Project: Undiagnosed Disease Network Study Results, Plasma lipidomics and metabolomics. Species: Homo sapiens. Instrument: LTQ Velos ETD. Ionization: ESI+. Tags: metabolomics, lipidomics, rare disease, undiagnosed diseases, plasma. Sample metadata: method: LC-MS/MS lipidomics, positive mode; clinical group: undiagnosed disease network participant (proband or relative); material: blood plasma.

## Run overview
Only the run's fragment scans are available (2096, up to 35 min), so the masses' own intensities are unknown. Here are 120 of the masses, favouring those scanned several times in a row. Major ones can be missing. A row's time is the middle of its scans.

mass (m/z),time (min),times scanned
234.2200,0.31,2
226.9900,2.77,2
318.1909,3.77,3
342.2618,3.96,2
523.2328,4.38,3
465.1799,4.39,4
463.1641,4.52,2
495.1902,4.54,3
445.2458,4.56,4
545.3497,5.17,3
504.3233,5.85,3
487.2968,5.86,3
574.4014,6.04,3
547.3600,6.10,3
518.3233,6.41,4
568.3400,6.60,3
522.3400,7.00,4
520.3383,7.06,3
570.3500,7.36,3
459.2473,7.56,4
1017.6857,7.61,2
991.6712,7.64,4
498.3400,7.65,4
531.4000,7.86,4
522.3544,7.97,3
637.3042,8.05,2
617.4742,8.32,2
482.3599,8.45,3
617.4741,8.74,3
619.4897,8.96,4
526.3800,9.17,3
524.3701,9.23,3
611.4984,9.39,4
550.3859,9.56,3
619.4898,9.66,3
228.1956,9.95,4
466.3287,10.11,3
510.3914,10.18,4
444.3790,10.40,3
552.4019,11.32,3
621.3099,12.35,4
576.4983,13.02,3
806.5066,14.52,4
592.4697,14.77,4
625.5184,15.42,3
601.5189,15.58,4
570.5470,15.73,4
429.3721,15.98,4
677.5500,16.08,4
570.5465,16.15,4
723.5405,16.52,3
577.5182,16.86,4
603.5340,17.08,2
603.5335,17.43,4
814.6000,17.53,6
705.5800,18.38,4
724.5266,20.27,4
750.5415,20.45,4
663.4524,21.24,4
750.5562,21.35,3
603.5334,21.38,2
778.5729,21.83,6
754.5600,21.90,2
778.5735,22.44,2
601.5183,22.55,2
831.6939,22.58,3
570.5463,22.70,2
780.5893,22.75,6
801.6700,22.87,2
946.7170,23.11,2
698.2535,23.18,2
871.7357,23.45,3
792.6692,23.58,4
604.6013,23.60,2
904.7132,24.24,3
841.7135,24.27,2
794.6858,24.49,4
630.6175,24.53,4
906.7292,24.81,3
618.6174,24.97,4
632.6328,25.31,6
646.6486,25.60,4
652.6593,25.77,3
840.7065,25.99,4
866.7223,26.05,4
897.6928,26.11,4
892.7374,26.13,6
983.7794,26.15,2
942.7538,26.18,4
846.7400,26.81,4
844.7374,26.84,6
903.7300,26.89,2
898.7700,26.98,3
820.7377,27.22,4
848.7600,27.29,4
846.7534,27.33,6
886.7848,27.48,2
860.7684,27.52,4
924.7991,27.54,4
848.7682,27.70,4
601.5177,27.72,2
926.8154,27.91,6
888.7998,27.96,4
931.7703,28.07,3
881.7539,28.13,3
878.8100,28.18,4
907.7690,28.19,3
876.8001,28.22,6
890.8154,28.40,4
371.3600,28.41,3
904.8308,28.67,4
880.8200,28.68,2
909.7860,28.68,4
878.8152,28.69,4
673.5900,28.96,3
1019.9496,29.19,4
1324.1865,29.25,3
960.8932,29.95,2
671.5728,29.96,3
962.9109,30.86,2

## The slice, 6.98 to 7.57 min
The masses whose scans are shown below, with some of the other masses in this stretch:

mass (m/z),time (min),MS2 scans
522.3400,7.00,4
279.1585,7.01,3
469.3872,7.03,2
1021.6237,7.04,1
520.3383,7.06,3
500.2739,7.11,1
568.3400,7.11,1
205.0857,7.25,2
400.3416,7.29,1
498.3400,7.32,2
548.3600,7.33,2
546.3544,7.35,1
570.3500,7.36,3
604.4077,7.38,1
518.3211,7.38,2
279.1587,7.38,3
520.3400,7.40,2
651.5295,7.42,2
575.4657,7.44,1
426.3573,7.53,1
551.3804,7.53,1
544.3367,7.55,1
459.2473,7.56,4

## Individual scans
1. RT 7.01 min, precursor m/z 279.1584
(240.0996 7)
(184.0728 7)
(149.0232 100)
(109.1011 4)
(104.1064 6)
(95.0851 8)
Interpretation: Tentatively Dibutyl phthalate, CCCCOC(=O)c1ccccc1C(=O)OCCCC or a related isomer (C16H22O4, [M+H]+).

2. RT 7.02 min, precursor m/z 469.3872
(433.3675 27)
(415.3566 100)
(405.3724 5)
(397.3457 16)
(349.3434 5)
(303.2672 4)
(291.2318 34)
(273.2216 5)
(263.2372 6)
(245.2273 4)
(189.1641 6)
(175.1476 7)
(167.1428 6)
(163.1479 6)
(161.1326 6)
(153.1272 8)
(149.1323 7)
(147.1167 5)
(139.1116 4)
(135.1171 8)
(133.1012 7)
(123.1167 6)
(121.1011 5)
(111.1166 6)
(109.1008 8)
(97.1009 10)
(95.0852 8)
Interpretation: Precursor loses 2 H2O to 433.3675, 3 H2O to 415.3566. Peaks explained: 433.3675 C28H49O3+, 415.3566 C28H47O2+, 397.3457 C28H45O+, 97.1009 C7H13+. C28H53O5+; most likely C28H52O5 as [M+H]+. No structure assigned.

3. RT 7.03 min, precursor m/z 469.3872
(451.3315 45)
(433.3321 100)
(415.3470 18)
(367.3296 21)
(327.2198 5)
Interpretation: Ion formula probably C28H53O5+. This scan alone may not settle the call. Much of the strong signal is not assigned to this ion.

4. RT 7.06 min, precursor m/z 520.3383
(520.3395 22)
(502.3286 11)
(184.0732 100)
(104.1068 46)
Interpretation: Peaks explained: 184.0732 C5H15NO4P+, 104.1068 C5H14NO+. LPC 18:2, C26H50NO7P, [M+H]+; lysophosphatidylcholine by its class-specific fragments. The chain is known only by its carbons and double bonds.

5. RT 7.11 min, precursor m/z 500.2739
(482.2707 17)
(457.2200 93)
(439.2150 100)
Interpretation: Ion formula C23H44NNaO7P+; adduct and structure open. This scan alone may not settle the call.

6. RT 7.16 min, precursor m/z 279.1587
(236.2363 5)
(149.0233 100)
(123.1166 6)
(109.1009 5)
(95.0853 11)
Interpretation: Assigned ions: 149.0233 C8H5O3+, 123.1166 C9H15+, 109.1009 C8H13+, 95.0853 C7H11+. Tentatively Dibutyl phthalate, CCCCOC(=O)c1ccccc1C(=O)OCCCC or a related isomer (C16H22O4, [M+H]+).

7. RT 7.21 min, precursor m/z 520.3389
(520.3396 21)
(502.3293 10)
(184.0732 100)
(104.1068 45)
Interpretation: Fragment formulas: 502.3293 C26H49NO6P+, 184.0732 C5H15NO4P+, 104.1068 C5H14NO+. lysophosphatidylcholine; LPC 18:2; C26H50NO7P; [M+H]+.

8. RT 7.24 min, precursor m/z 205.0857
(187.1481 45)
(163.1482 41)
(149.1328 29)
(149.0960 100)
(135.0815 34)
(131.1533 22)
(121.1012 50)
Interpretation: Assigned product ions: 149.0960 C10H13O+, 121.1012 C9H13+. Ion formula probably C12H13O3+.

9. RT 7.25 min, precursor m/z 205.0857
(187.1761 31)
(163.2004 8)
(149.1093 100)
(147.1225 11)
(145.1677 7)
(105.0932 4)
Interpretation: Ion formula probably C12H13O3+. This scan alone may not settle the call. Much of the strong signal is not assigned to this ion.

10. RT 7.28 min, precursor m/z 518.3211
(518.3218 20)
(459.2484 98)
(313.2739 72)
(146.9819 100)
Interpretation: Precursor loses C3H9N to 459.2484. Fragments: 459.2484 C21H41NaO7P+, 146.9819 C2H5NaO4P+. Tentatively the lipid LPC 16:0 (C24H50NO7P, [M+Na]+).

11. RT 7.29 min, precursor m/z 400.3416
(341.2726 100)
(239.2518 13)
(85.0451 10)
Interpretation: Ion formula C23H46NO4+; adduct and structure open. Much of the strong signal is not assigned to this ion.

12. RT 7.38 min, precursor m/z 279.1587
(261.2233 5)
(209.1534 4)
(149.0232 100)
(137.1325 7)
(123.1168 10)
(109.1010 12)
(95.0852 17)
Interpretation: Fragment formulas: 149.0232 C8H5O3+, 123.1168 C9H15+, 109.1010 C8H13+, 95.0852 C7H11+. C16H23O4+; most likely C16H22O4 as [M+H]+. No structure assigned.

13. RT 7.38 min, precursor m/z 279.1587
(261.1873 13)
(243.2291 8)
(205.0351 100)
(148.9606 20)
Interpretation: Ion formula C16H23O4+; adduct and structure open. This scan alone may not settle the call. Much of the strong signal is not assigned to this ion.

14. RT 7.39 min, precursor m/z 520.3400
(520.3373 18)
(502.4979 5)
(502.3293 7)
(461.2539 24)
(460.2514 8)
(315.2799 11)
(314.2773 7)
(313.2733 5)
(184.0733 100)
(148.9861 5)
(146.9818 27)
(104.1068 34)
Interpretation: Fragment formulas: 502.3293 C26H49NO6P+, 313.2733 C19H37O3+, 184.0733 C5H15NO4P+, 104.1068 C5H14NO+. Tentatively the lipid LPC 18:2 (C26H50NO7P, [M+H]+).

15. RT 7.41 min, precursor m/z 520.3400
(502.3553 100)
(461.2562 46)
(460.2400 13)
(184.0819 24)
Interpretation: Ion formula probably C26H51NO7P+. This scan alone may not settle the call. Much of the strong signal is not assigned to this ion.

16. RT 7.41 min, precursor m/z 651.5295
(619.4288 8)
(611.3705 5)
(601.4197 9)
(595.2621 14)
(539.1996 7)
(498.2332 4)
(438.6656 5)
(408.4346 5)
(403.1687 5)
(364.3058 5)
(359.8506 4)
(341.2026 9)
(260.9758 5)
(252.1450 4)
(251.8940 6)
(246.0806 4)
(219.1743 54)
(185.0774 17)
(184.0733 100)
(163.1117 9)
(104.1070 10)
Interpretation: Small ions: 163.1117 C11H15O+, 104.1070 C5H14NO+. No formula scored well. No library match.

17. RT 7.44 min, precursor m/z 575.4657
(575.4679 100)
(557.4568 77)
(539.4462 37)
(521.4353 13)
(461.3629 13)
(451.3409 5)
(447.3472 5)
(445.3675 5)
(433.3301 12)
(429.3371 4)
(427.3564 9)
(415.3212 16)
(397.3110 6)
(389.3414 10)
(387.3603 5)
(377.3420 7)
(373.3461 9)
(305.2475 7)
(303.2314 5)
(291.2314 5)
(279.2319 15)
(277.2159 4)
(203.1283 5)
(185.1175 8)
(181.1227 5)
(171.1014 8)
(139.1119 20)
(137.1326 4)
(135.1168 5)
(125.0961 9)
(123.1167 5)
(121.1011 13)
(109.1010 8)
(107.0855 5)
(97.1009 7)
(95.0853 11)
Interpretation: Peaks explained: 557.4568 C36H61O4+, 539.4462 C36H59O3+. Ion formula probably C36H63O5+.

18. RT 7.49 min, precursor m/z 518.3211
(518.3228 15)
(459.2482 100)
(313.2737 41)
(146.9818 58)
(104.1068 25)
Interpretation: Precursor loses C3H9N to 459.2482. Assigned ions: 459.2482 C21H41NaO7P+, 313.2737 C19H37O3+, 146.9818 C2H5NaO4P+, 104.1068 C5H14NO+. Tentatively the lipid LPC 16:0 (C24H50NO7P, [M+Na]+).

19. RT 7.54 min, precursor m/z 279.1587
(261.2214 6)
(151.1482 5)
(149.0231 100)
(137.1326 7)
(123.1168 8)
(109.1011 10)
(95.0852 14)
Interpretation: Peaks explained: 149.0231 C8H5O3+, 95.0852 C7H11+. Tentatively Dibutyl phthalate, CCCCOC(=O)c1ccccc1C(=O)OCCCC or a related isomer (C16H22O4, [M+H]+).

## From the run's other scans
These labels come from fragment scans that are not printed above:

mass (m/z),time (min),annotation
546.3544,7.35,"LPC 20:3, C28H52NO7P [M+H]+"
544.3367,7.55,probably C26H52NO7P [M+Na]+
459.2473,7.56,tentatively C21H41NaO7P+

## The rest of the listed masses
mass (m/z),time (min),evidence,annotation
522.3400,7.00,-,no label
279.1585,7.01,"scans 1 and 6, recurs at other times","tentatively Dibutyl phthalate or an isomer, C16H22O4 [M+H]+, usually a lab contaminant (perhaps background, or a peak's tail)"
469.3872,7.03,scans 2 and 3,probably C28H52O5 [M+H]+
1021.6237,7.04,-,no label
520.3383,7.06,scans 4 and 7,"LPC 18:2, C26H50NO7P [M+H]+"
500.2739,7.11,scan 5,probably C23H44NNaO7P+
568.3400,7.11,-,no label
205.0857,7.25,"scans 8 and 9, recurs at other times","tentatively C12H13O3+ (perhaps background, or a peak's tail)"
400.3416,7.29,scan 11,probably C23H46NO4+ (the spectrum may be mixed)
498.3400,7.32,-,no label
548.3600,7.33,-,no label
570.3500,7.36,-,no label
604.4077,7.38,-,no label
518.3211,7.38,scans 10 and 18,"tentatively LPC 16:0, C24H50NO7P [M+Na]+"
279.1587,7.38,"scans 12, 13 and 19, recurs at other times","tentatively Dibutyl phthalate or an isomer, C16H22O4 [M+H]+, usually a lab contaminant (perhaps background, or a peak's tail)"
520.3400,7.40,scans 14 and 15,"tentatively LPC 18:2, C26H50NO7P [M+H]+"
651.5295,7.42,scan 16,no label
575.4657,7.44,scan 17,tentatively C36H63O5+
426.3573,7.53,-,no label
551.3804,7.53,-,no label